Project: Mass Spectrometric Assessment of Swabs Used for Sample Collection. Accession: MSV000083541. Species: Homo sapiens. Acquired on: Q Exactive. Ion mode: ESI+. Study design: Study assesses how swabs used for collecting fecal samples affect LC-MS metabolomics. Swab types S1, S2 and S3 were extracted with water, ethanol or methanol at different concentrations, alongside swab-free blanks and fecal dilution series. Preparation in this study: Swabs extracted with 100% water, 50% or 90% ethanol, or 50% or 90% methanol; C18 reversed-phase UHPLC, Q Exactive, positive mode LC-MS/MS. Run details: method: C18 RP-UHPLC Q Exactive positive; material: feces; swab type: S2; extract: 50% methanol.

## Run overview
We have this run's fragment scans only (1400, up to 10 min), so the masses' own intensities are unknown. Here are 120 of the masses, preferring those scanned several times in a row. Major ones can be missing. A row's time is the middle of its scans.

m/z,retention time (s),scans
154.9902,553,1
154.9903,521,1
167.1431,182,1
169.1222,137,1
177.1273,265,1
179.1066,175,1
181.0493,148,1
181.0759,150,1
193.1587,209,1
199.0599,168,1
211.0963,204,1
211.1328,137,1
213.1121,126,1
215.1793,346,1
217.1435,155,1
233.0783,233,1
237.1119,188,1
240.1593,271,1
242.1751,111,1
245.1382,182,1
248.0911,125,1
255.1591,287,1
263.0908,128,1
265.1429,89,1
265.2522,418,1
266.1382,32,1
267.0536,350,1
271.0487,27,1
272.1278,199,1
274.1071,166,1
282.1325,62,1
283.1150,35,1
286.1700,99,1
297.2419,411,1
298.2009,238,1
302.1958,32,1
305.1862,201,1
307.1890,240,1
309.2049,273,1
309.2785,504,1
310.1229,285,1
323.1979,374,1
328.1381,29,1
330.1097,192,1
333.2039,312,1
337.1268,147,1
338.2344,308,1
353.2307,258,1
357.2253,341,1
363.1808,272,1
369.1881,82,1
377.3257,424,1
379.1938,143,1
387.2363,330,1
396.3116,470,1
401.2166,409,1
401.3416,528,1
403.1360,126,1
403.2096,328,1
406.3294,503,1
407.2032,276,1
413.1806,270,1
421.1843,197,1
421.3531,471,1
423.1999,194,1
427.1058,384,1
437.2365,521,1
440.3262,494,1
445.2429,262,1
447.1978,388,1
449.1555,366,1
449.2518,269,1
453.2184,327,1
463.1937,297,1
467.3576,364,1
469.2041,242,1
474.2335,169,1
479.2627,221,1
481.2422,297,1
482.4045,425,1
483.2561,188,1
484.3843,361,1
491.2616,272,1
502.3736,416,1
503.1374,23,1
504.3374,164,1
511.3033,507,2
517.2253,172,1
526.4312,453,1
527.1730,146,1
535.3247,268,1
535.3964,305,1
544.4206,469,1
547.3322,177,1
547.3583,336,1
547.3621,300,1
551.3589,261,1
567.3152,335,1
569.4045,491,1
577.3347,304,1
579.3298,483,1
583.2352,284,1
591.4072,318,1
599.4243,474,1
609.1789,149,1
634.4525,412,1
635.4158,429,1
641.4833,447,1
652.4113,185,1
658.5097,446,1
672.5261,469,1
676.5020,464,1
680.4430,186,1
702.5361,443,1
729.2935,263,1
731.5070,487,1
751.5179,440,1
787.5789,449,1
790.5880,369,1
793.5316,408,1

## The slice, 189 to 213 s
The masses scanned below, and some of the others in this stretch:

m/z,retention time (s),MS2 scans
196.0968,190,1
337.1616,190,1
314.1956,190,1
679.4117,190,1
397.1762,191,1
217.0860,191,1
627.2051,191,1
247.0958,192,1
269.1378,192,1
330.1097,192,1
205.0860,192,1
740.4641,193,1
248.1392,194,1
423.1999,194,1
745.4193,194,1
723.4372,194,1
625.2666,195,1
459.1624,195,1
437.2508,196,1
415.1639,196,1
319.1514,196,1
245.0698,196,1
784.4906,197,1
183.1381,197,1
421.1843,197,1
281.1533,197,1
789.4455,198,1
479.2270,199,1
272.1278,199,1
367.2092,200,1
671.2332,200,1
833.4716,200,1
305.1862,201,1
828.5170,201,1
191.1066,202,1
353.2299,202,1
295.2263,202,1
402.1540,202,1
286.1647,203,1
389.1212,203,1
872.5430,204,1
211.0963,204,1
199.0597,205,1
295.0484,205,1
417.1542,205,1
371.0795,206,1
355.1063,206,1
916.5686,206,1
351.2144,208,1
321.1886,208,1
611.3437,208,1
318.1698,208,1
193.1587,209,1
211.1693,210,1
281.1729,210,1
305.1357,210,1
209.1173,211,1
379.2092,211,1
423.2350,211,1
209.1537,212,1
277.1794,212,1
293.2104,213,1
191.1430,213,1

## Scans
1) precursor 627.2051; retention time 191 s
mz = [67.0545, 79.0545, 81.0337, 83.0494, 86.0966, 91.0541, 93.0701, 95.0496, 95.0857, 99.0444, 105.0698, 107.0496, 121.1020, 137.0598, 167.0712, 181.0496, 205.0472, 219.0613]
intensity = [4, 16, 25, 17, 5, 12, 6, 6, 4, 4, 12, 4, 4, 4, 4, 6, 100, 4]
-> Ion formula probably C30H36NaO13+.
Fragment ions: 205.0472: C9H10NaO4+; 181.0496: C9H9O4+; 167.0712: C9H11O3+; 137.0598: C8H9O2+; 107.0496: C7H7O+; 105.0698: C8H9+; 99.0444: C5H7O2+; 95.0496: C6H7O+; 93.0701: C7H9+; 91.0541: C7H7+; 83.0494: C5H7O+; 81.0337: C5H5O+; 79.0545: C6H7+

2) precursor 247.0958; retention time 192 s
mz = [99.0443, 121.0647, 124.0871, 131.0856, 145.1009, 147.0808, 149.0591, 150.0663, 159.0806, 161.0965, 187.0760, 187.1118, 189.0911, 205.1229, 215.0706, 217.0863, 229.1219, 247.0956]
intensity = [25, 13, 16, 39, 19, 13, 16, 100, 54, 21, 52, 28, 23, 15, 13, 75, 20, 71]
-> Ion formula probably C14H15O4+. This ion alone may not settle the call.
Fragment ions: 247.0956: C14H15O4+ precursor; 217.0863: C13H13O3+; 215.0706: C13H11O3+; 189.0911: C12H13O2+; 187.0760: C12H11O2+; 161.0965: C11H13O+; 159.0806: C11H11O+; 149.0591: C9H9O2+; 147.0808: C10H11O+; 145.1009: C11H13+; 131.0856: C10H11+; 121.0647: C8H9O+; 99.0443: C5H7O2+

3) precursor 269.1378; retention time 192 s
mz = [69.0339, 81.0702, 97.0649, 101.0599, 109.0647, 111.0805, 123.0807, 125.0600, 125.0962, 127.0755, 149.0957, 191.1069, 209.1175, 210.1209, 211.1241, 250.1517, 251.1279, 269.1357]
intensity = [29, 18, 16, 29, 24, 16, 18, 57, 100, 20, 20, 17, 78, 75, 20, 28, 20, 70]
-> Mass differences fit H2O to 251.1279, C2H4O2 to 209.1175, C6H10O4 to 123.0807. Fragments with one fitting formula: 127.0755 C7H11O2+, 125.0962 C8H13O+, 125.0600 C7H9O2+, 123.0807 C8H11O+, 111.0805 C7H11O+, 101.0599 C5H9O2+, 97.0649 C6H9O+, 81.0702 C6H9+, 69.0339 C4H5O+. No confident formula. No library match.

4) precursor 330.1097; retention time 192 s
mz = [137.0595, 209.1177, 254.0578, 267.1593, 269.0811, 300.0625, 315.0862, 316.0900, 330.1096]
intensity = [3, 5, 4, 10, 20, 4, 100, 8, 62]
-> Reads as metal adduct ion.

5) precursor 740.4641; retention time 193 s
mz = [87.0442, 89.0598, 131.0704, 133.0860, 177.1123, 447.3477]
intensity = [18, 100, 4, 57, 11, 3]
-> [M+NH4]+ of C32H66O17, probably HO-PEG16-OH, OCCOCCOCCOCCOCCOCCOCCOCCOCCOCCOCCOCCOCCOCCOCCOCCO. Class: Organooxygen compounds.
Fragment ions: 177.1123: C8H17O4+ (*CCOCCOCCOCCO); 133.0860: C6H13O3+ (*CCOCCOCCO); 131.0704: C6H11O3+; 89.0598: C4H9O2+ (*CCOCCO); 87.0442: C4H7O2+
Ranked candidates for C32H66O17 [M+NH4]+: HO-PEG16-OH, OCCOCCOCCOCCOCCOCCOCCOCCOCCOCCOCCOCCOCCOCCOCCOCCO 0.84; not listed 0.16

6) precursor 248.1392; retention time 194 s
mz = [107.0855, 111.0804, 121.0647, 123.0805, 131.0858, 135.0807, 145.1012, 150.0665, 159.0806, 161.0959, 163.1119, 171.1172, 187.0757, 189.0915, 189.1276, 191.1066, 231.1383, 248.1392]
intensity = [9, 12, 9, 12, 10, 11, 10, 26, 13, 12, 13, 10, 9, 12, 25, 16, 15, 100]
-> [M+H]+ of C13H17N3O2; best candidate, uncertain: 3,N4-4-Oxo-(2E)-nonenal-cytosine, CCCCCC(=O)Cc1cnc2cc[nH]c(=O)n12.
Fragment ions: 248.1392: C13H18N3O2+ precursor; 191.1066: C12H15O2+; 189.0915: C12H13O2+; 187.0757: C12H11O2+; 163.1119: C11H15O+; 161.0959: C11H13O+; 159.0806: C11H11O+; 150.0665: C7H8N3O+; 145.1012: C11H13+; 135.0807: C9H11O+; 131.0858: C10H11+; 123.0805: C8H11O+; 121.0647: C8H9O+; 111.0804: C7H11O+; 107.0855: C8H11+
Ranked candidates for C13H17N3O2 [M+H]+: 3,N4-4-Oxo-(2E)-nonenal-cytosine, CCCCCC(=O)Cc1cnc2cc[nH]c(=O)n12 0.52; 2-ethyl-N-(2-oxo-1,3-dihydrobenzimidazol-5-yl)butanamide, CCC(CC)C(=O)Nc1ccc2[nH]c(=O)[nH]c2c1 0.04; not listed 0.44

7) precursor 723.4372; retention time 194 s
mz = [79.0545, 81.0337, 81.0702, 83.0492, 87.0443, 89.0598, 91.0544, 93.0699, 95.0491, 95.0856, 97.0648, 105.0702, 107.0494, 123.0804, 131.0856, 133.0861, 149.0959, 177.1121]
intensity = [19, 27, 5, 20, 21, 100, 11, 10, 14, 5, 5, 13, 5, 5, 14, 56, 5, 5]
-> Appears at about the same time as scan 5, and together they fit one molecule, C32H66O17, as [M+NH4]+ there and [M+H]+ here. [M+H]+ of C32H66O17, probably HO-PEG16-OH, OCCOCCOCCOCCOCCOCCOCCOCCOCCOCCOCCOCCOCCOCCOCCOCCO. A better scan would help confirm this.
Fragment ions: 177.1121: C8H17O4+ (*CCOCCOCCOCCO); 149.0959: C10H13O+; 133.0861: C6H13O3+ (*CCOCCOCCO); 131.0856: C10H11+; 123.0804: C8H11O+; 107.0494: C7H7O+; 105.0702: C8H9+; 97.0648: C6H9O+; 95.0856: C7H11+; 95.0491: C6H7O+; 93.0699: C7H9+; 91.0544: C7H7+; 89.0598: C4H9O2+ (*CCOCCO); 87.0443: C4H7O2+; 83.0492: C5H7O+; 81.0702: C6H9+; 81.0337: C5H5O+; 79.0545: C6H7+
Ranked candidates for C32H66O17 [M+H]+: HO-PEG16-OH, OCCOCCOCCOCCOCCOCCOCCOCCOCCOCCOCCOCCOCCOCCOCCOCCO 0.87; not listed 0.13

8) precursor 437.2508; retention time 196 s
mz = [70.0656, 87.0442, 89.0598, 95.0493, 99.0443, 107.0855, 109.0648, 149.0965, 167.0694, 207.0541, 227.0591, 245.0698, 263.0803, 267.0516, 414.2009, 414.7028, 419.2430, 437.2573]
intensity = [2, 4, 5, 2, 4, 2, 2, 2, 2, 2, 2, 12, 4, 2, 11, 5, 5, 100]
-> Fragments with one fitting formula: 149.0965 C10H13O+, 107.0855 C8H11+, 99.0443 C5H7O2+, 95.0493 C6H7O+, 89.0598 C4H9O2+, 87.0442 C4H7O2+, 70.0656 C4H8N+. Possible markers: 89.0598 (polyethylene glycol unit). No confident formula. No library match.

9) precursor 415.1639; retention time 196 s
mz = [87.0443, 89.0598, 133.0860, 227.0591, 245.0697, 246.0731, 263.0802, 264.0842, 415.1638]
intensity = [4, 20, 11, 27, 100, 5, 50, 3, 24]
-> Fragments with one fitting formula: 133.0860 C6H13O3+, 89.0598 C4H9O2+. Possible markers: 89.0598 (polyethylene glycol unit). Candidate ion formulas, none certain: C17H27N4O6S+, score 0.31. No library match.

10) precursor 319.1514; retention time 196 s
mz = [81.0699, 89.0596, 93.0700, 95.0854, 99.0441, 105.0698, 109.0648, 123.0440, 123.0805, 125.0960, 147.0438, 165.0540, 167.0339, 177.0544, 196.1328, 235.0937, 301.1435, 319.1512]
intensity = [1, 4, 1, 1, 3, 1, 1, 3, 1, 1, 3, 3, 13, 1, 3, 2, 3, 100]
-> Ion formula probably C16H24NaO5+.
Fragment ions: 319.1512: C16H24NaO5+ precursor; 235.0937: C11H16NaO4+; 177.0544: C10H9O3+; 167.0339: C8H7O4+; 165.0540: C9H9O3+; 147.0438: C9H7O2+; 125.0960: C8H13O+; 123.0805: C8H11O+; 123.0440: C7H7O2+; 109.0648: C7H9O+; 105.0698: C8H9+; 99.0441: C5H7O2+; 95.0854: C7H11+; 93.0700: C7H9+; 89.0596: C4H9O2+; 81.0699: C6H9+

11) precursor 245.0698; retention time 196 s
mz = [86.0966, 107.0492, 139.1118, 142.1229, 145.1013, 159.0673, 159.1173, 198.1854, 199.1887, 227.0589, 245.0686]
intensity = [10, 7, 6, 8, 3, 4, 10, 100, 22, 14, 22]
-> Reads as metal adduct ion. A better scan would help confirm this.

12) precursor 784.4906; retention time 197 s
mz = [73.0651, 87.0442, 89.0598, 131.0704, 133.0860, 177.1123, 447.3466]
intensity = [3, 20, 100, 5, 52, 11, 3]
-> [M+NH4]+ of C34H70O18, probably HO-PEG17-OH, OCCOCCOCCOCCOCCOCCOCCOCCOCCOCCOCCOCCOCCOCCOCCOCCOCCO.
Fragment ions: 177.1123: C8H17O4+ (*CCOCCOCCOCCO); 133.0860: C6H13O3+ (*CCOCCOCCO); 131.0704: C6H11O3+; 89.0598: C4H9O2+ (*CCOCCO); 87.0442: C4H7O2+
Ranked candidates for C34H70O18 [M+NH4]+: HO-PEG17-OH, OCCOCCOCCOCCOCCOCCOCCOCCOCCOCCOCCOCCOCCOCCOCCOCCOCCO 0.87; not listed 0.13

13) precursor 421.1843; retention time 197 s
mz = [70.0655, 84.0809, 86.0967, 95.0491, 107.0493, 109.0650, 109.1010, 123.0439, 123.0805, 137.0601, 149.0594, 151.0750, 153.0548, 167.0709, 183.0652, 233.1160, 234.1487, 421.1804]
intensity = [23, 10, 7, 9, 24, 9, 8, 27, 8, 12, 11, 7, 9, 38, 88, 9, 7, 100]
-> Fragments with one fitting formula: 167.0709 C9H11O3+, 153.0548 C8H9O3+, 123.0805 C8H11O+, 109.1010 C8H13+, 109.0650 C7H9O+, 107.0493 C7H7O+, 86.0967 C5H12N+, 84.0809 C5H10N+, 70.0655 C4H8N+. Possible markers: 70.0655 (proline immonium). No confident formula. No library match.

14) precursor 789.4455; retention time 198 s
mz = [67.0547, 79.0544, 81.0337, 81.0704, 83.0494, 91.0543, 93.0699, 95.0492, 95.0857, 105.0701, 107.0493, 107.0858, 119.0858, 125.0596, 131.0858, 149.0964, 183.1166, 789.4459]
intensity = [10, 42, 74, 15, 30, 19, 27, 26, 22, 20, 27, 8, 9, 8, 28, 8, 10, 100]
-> Comes out with scan 12, and the two masses fit one molecule, C34H70O18, as [M+NH4]+ there and [M+Na]+ here. [M+Na]+ of C34H70O18, probably HO-PEG17-OH, OCCOCCOCCOCCOCCOCCOCCOCCOCCOCCOCCOCCOCCOCCOCCOCCOCCO. This ion alone may not settle the call.
Fragment ions: 789.4459: C34H70NaO18+ precursor; 183.1166: C14H15+; 149.0964: C10H13O+; 131.0858: C10H11+; 125.0596: C7H9O2+; 119.0858: C9H11+; 107.0858: C8H11+; 107.0493: C7H7O+; 105.0701: C8H9+; 95.0857: C7H11+; 95.0492: C6H7O+; 93.0699: C7H9+; 91.0543: C7H7+; 83.0494: C5H7O+; 81.0704: C6H9+; 81.0337: C5H5O+; 79.0544: C6H7+; 67.0547: C5H7+

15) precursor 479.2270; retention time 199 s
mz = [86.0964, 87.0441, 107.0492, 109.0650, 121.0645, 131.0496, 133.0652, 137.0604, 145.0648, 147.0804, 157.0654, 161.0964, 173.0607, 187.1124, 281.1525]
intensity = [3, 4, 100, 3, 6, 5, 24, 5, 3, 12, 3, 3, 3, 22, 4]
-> [M+H]+ of C25H34O9; a weak lead is OCC1OC(OC(CCc2ccc(O)cc2)CC(O)CCc2ccc(O)cc2)C(O)C(O)C1O or something close to it.
Fragment ions: 281.1525: C19H21O2+; 187.1124: C13H15O+; 147.0804: C10H11O+; 137.0604: C8H9O2+; 133.0652: C9H9O+; 131.0496: C9H7O+; 121.0645: C8H9O+; 107.0492: C7H7O+; 87.0441: C4H7O2+

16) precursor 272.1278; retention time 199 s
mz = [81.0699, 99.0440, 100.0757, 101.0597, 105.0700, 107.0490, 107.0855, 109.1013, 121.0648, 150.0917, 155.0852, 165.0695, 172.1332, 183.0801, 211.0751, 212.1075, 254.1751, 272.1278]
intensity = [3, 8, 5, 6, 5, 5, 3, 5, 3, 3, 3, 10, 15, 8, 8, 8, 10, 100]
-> Ion C16H18NO3+, likely [M+H]+ of C16H17NO3; structure open.
Fragment ions: 272.1278: C16H18NO3+ precursor; 212.1075: C14H14NO+; 211.0751: C14H11O2+; 183.0801: C13H11O+; 165.0695: C13H9+; 155.0852: C12H11+; 150.0917: C9H12NO+; 121.0648: C8H9O+; 109.1013: C8H13+; 107.0855: C8H11+; 107.0490: C7H7O+; 105.0700: C8H9+; 101.0597: C5H9O2+; 100.0757: C5H10NO+; 99.0440: C5H7O2+; 81.0699: C6H9+
Ranked candidates for C16H17NO3 [M+H]+: Normorphine, Oc1ccc2c3c1OC1C(O)C=CC4C(C2)NCCC341 0.47; not listed 0.53

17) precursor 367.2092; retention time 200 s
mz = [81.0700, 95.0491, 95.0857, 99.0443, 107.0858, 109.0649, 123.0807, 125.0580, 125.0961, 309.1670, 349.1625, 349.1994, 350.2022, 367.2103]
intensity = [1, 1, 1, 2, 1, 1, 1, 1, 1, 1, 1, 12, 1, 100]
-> Ion C18H32NaO6+, likely [M+Na]+ of C18H32O6; structure open.
Fragment ions: 367.2103: C18H32NaO6+ precursor; 349.1994: C18H30NaO5+; 309.1670: C15H26NaO5+; 125.0961: C8H13O+; 125.0580: C5H10NaO2+; 123.0807: C8H11O+; 109.0649: C7H9O+; 107.0858: C8H11+; 99.0443: C5H7O2+; 95.0857: C7H11+; 95.0491: C6H7O+; 81.0700: C6H9+
Ranked candidates for C18H32O6 [M+Na]+: delta14-9-PhytoF, CCC(O)C=CC(O)C1CC(O)C(CCCCCCCC(=O)O)O1 0.09; delta10-13-PhytoF, CCC1OC(C(O)C=CC(O)CCCCCCCC(=O)O)CC1O 0.05; FA 18:2+4O, CCC(O)C1CC(O)C(C=CC(O)CCCCCCCC(=O)O)O1 0.04; delta14-10-PhytoF, CCC(O)C=CC1OC(C(O)CCCCCCCC(=O)O)CC1O 0.03; not listed 0.79

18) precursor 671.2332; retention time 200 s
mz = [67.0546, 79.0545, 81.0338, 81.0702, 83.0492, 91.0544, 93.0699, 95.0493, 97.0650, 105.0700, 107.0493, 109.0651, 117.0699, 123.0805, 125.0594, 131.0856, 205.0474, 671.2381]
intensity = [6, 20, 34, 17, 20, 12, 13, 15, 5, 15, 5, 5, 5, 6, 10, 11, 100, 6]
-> Fragments with one fitting formula: 131.0856 C10H11+, 123.0805 C8H11O+, 117.0699 C9H9+, 107.0493 C7H7O+, 105.0700 C8H9+, 95.0493 C6H7O+, 93.0699 C7H9+, 91.0544 C7H7+, 83.0492 C5H7O+, 81.0702 C6H9+, 81.0338 C5H5O+, 79.0545 C6H7+, 67.0546 C5H7+. No confident formula. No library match.

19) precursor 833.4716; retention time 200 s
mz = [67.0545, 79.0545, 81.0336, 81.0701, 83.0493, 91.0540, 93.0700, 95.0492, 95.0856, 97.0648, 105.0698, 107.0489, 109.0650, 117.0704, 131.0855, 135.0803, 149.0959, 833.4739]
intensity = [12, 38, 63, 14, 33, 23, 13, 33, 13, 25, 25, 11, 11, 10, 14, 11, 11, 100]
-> [M+Na]+ of C36H74O19; best candidate, uncertain: OCCOCCOCCOCCOCCOCCOCCOCCOCCOCCOCCOCCOCCOCCOCCOCCOCCOCCO. This ion alone may not settle the call.
Fragment ions: 833.4739: C36H74NaO19+ precursor; 149.0959: C10H13O+; 135.0803: C9H11O+; 131.0855: C10H11+; 117.0704: C9H9+; 109.0650: C7H9O+; 107.0489: C7H7O+; 105.0698: C8H9+; 97.0648: C6H9O+; 95.0856: C7H11+; 95.0492: C6H7O+; 93.0700: C7H9+; 91.0540: C7H7+; 83.0493: C5H7O+; 81.0701: C6H9+; 81.0336: C5H5O+; 79.0545: C6H7+; 67.0545: C5H7+

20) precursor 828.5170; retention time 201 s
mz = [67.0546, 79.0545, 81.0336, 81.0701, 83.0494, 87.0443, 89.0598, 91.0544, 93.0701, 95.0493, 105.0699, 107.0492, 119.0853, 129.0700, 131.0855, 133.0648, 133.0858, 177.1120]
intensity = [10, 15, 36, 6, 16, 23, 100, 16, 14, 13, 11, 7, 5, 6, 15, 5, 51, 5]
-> Comes out with scan 19, and the two masses fit one molecule, C36H74O19, as [M+Na]+ there and [M+NH4]+ here. [M+NH4]+ of C36H74O19; best candidate, uncertain: OCCOCCOCCOCCOCCOCCOCCOCCOCCOCCOCCOCCOCCOCCOCCOCCOCCOCCO. A better scan would help confirm this.
Fragment ions: 177.1120: C8H17O4+; 133.0858: C6H13O3+; 133.0648: C9H9O+; 131.0855: C10H11+; 129.0700: C10H9+; 119.0853: C9H11+; 107.0492: C7H7O+; 105.0699: C8H9+; 95.0493: C6H7O+; 93.0701: C7H9+; 91.0544: C7H7+; 89.0598: C4H9O2+; 87.0443: C4H7O2+; 83.0494: C5H7O+; 81.0701: C6H9+; 81.0336: C5H5O+; 79.0545: C6H7+; 67.0546: C5H7+
Ranked candidates for C36H74O19 [M+NH4]+: OCCOCCOCCOCCOCCOCCOCCOCCOCCOCCOCCOCCOCCOCCOCCOCCOCCOCCO 0.62; not listed 0.38

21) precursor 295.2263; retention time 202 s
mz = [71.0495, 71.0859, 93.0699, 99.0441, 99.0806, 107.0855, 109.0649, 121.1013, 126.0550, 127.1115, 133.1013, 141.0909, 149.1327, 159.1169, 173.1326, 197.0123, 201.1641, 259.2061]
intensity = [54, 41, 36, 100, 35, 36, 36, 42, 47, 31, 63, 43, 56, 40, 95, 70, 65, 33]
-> Ion C18H31O3+, likely [M+H]+ of C18H30O3; structure open.
Fragment ions: 259.2061: C18H27O+; 201.1641: C15H21+; 159.1169: C12H15+; 149.1327: C11H17+; 141.0909: C8H13O2+; 133.1013: C10H13+; 127.1115: C8H15O+; 121.1013: C9H13+; 109.0649: C7H9O+; 107.0855: C8H11+; 99.0806: C6H11O+; 99.0441: C5H7O2+; 93.0699: C7H9+; 71.0859: C5H11+; 71.0495: C4H7O+

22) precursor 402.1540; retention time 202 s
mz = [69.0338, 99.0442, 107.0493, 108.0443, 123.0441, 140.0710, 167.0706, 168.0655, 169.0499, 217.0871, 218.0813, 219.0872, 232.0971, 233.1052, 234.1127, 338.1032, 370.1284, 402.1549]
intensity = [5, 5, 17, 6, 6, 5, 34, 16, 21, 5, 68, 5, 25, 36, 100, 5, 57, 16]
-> Ion formula probably C21H24NO7+.
Fragment ions: 402.1549: C21H24NO7+ precursor; 370.1284: C20H20NO6+; 338.1032: C19H16NO5+; 234.1127: C13H16NO3+; 233.1052: C13H15NO3+•; 232.0971: C13H14NO3+; 218.0813: C12H12NO3+; 217.0871: C13H13O3+; 169.0499: C8H9O4+; 168.0655: C8H10NO3+; 167.0706: C9H11O3+; 140.0710: C7H10NO2+; 123.0441: C7H7O2+; 108.0443: C6H6NO+; 107.0493: C7H7O+; 99.0442: C5H7O2+; 69.0338: C4H5O+

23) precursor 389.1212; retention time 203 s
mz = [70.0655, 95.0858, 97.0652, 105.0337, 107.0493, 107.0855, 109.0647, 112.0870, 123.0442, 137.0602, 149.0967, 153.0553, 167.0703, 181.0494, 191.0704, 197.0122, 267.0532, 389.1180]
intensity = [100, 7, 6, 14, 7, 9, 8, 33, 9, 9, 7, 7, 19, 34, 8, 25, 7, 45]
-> Fragments with one fitting formula: 153.0553 C8H9O3+, 149.0967 C10H13O+, 123.0442 C7H7O2+, 112.0870 C5H10N3+, 107.0855 C8H11+, 107.0493 C7H7O+, 97.0652 C6H9O+, 95.0858 C7H11+, 70.0655 C4H8N+. Possible markers: 70.0655 (proline immonium). No confident formula. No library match.

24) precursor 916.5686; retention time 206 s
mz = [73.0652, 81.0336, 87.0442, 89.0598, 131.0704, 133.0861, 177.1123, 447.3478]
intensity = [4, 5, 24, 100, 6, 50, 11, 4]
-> [M+NH4]+ of C40H82O21, probably OCCOCCOCCOCCOCCOCCOCCOCCOCCOCCOCCOCCOCCOCCOCCOCCOCCOCCOCCOCCO. Class: Organooxygen compounds.
Fragment ions: 177.1123: C8H17O4+ (*CCOCCOCCOCCO); 133.0861: C6H13O3+ (*CCOCCOCCO); 131.0704: C6H11O3+; 89.0598: C4H9O2+ (*CCOCCO); 87.0442: C4H7O2+; 81.0336: C5H5O+
Ranked candidates for C40H82O21 [M+NH4]+: OCCOCCOCCOCCOCCOCCOCCOCCOCCOCCOCCOCCOCCOCCOCCOCCOCCOCCOCCOCCO 0.76; not listed 0.24

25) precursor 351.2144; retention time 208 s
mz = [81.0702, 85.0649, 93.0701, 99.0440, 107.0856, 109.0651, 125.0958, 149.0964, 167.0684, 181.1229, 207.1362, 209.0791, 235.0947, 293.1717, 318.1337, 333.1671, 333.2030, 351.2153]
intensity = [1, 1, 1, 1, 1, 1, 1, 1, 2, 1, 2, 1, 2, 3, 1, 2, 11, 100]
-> Ion C18H32NaO5+, likely [M+Na]+ of C18H32O5; structure open. A better scan would help confirm this.
Fragment ions: 351.2153: C18H32NaO5+ precursor; 333.2030: C18H30NaO4+; 293.1717: C15H26NaO4+; 235.0947: C11H16NaO4+; 209.0791: C9H14NaO4+; 207.1362: C11H20NaO2+; 181.1229: C11H17O2+; 167.0684: C7H12NaO3+; 149.0964: C10H13O+; 125.0958: C8H13O+; 109.0651: C7H9O+; 107.0856: C8H11+; 99.0440: C5H7O2+; 93.0701: C7H9+; 85.0649: C5H9O+; 81.0702: C6H9+

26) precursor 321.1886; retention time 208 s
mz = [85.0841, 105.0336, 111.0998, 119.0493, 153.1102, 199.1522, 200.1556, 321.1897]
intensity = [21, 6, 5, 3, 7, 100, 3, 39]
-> Candidate ion formulas, none certain: C19H29O2S+, score 0.19. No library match.

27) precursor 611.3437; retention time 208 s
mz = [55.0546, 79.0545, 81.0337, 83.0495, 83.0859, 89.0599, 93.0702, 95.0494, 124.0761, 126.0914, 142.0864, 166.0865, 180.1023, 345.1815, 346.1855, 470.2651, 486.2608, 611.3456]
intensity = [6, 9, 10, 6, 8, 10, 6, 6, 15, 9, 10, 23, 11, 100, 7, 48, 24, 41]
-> Ion C33H47N4O7+, likely [M+H]+ of C33H46N4O7; structure open. Class: Tetrapyrroles and derivatives.
Fragment ions: 611.3456: C33H47N4O7+ precursor; 486.2608: C26H36N3O6+; 470.2651: C26H36N3O5+; 345.1815: C19H25N2O4+; 180.1023: C10H14NO2+; 166.0865: C9H12NO2+; 142.0864: C7H12NO2+; 126.0914: C7H12NO+; 124.0761: C7H10NO+; 95.0494: C6H7O+; 93.0702: C7H9+; 83.0859: C6H11+; 83.0495: C5H7O+; 81.0337: C5H5O+; 79.0545: C6H7+; 55.0546: C4H7+
Ranked candidates for C33H46N4O7 [M+H]+: CCC1C(C=C2NC(Cc3[nH]c(CC4NC(=O)C(C(C)O)=C4C)c(C)c3CCC(=O)O)=C(CCC(=O)O)C2C)NC(=O)C1C 0.09; CCC1C(CC2=NC(Cc3[nH]c(CC4NC(=O)C(CCO)=C4C)c(C)c3CCC(=O)O)C(CCC(=O)O)=C2C)NC(=O)C1C (in silico) 0.07; CCC1=C(C)C(Cc2[nH]c(Cc3[nH]c(CC4NC(=O)C(C)C4CCO)c(C)c3CCC(=O)O)c(CCC(=O)O)c2C)NC1=O (in silico) 0.04; not listed 0.80

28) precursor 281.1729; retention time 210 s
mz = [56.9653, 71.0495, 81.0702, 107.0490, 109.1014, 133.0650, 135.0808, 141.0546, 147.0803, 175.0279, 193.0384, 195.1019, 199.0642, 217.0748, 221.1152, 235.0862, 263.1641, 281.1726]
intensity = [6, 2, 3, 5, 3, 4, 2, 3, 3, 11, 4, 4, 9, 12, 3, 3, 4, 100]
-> Ion formula probably C14H26NaO4+. The call may need more than this one scan.
Fragment ions: 281.1726: C14H26NaO4+ precursor; 221.1152: C11H18NaO3+; 147.0803: C10H11O+; 141.0546: C7H9O3+; 135.0808: C9H11O+; 133.0650: C9H9O+; 109.1014: C8H13+; 107.0490: C7H7O+; 81.0702: C6H9+; 71.0495: C4H7O+

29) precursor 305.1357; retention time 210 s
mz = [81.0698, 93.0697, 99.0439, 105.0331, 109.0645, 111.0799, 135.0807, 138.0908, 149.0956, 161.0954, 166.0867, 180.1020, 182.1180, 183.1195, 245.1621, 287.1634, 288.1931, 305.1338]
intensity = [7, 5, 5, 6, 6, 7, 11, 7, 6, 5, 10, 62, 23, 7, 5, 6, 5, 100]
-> Fragments with one fitting formula: 135.0807 C9H11O+, 93.0697 C7H9+, 81.0698 C6H9+. No confident formula. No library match.

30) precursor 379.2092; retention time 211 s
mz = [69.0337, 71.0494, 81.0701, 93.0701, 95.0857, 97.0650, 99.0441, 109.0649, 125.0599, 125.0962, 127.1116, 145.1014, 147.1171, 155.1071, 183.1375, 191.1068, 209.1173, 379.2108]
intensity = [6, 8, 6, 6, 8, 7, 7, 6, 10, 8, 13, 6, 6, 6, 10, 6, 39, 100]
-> Fragments with one fitting formula: 155.1071 C9H15O2+, 147.1171 C11H15+, 145.1014 C11H13+, 125.0962 C8H13O+, 125.0599 C7H9O2+, 109.0649 C7H9O+, 99.0441 C5H7O2+, 97.0650 C6H9O+, 95.0857 C7H11+, 93.0701 C7H9+, 81.0701 C6H9+, 71.0494 C4H7O+, 69.0337 C4H5O+. No confident formula. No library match.

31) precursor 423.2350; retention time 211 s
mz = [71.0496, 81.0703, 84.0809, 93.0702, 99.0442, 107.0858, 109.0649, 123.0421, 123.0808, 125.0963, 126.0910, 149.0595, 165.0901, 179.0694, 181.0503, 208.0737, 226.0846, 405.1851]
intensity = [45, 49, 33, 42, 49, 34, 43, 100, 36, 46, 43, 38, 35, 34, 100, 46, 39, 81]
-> Fragments with one fitting formula: 125.0963 C8H13O+, 123.0808 C8H11O+, 109.0649 C7H9O+, 107.0858 C8H11+, 99.0442 C5H7O2+, 93.0702 C7H9+, 84.0809 C5H10N+, 81.0703 C6H9+, 71.0496 C4H7O+. Possible markers: 84.0809 (lysine or pipecolate immonium). No confident formula. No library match.

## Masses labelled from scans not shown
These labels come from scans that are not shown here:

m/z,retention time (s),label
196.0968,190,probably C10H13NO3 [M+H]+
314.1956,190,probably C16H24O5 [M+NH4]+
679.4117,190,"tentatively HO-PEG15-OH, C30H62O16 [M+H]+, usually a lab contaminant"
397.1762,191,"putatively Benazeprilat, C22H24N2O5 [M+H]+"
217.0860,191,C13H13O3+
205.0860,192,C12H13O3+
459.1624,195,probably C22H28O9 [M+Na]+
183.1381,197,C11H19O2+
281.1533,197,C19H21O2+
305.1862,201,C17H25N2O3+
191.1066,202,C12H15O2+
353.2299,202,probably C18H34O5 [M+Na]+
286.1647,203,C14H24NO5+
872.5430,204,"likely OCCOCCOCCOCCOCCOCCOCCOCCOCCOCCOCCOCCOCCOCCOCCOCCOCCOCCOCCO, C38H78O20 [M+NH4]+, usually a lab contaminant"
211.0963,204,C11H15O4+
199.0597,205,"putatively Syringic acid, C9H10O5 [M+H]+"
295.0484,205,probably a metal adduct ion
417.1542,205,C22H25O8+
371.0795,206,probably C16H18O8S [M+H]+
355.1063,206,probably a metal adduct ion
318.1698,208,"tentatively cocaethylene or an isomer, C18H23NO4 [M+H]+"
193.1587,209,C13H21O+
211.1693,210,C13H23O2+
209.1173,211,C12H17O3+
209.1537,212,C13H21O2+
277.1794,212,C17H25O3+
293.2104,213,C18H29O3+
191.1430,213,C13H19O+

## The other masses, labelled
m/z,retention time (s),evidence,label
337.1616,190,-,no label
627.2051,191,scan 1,tentatively C30H36NaO13+
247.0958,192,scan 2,tentatively C14H15O4+
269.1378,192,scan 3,no label
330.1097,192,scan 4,probably a metal adduct ion
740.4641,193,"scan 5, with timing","probably [M+NH4]+ of the molecule that gives 723.4372 (likely HO-PEG16-OH), usually a lab contaminant"
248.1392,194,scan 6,"tentatively 3,N4-4-Oxo-(2E)-nonenal-cytosine, C13H17N3O2 [M+H]+"
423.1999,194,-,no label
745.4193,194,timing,"probably [M+Na]+ of the molecule that gives 723.4372 (likely HO-PEG16-OH), usually a lab contaminant"
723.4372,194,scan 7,"likely HO-PEG16-OH, C32H66O17 [M+H]+, usually a lab contaminant"
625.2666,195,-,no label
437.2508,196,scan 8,no label
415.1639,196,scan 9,no label
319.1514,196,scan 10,tentatively C16H24NaO5+
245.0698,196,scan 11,probably a metal adduct ion
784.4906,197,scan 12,"likely HO-PEG17-OH, C34H70O18 [M+NH4]+, usually a lab contaminant"
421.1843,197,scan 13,no label
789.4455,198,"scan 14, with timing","probably [M+Na]+ of the molecule that gives 784.4906 (likely HO-PEG17-OH), usually a lab contaminant"
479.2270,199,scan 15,"tentatively OCC1OC(OC(CCc2ccc(O)cc2)CC(O)CCc2ccc(O)cc2)C(O)C(O)C1O or an isomer, C25H34O9 [M+H]+"
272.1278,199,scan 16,probably C16H17NO3 [M+H]+
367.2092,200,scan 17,probably C18H32O6 [M+Na]+
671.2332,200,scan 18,no label
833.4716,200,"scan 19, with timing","probably [M+Na]+ of the molecule that gives 828.5170 (C36H74O19), usually a lab contaminant"
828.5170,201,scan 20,"tentatively OCCOCCOCCOCCOCCOCCOCCOCCOCCOCCOCCOCCOCCOCCOCCOCCOCCOCCO, C36H74O19 [M+NH4]+, usually a lab contaminant"
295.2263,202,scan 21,probably C18H30O3 [M+H]+
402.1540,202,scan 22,tentatively C21H24NO7+
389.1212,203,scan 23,no label
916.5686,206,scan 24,"likely OCCOCCOCCOCCOCCOCCOCCOCCOCCOCCOCCOCCOCCOCCOCCOCCOCCOCCOCCOCCO, C40H82O21 [M+NH4]+, usually a lab contaminant"
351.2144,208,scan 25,probably C18H32O5 [M+Na]+
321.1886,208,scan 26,no label
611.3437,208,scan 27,probably C33H46N4O7 [M+H]+
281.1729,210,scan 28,tentatively C14H26NaO4+
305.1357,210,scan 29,no label
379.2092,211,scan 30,no label
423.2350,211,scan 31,no label

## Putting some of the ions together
- At 194 s, 3 masses probably come from one molecule, likely HO-PEG16-OH (C32H66O17), usually a lab contaminant: 723.4372 [M+H]+, 745.4193 [M+Na]+ and 740.4641 [M+NH4]+.
- At 197 s, 2 masses probably come from one molecule, likely HO-PEG17-OH (C34H70O18), usually a lab contaminant: 784.4906 [M+NH4]+ and 789.4455 [M+Na]+.
- At 201 s, 2 masses probably come from one molecule, tentatively OCCOCCOCCOCCOCCOCCOCCOCCOCCOCCOCCOCCOCCOCCOCCOCCOCCOCCO (C36H74O19), usually a lab contaminant: 828.5170 [M+NH4]+ and 833.4716 [M+Na]+.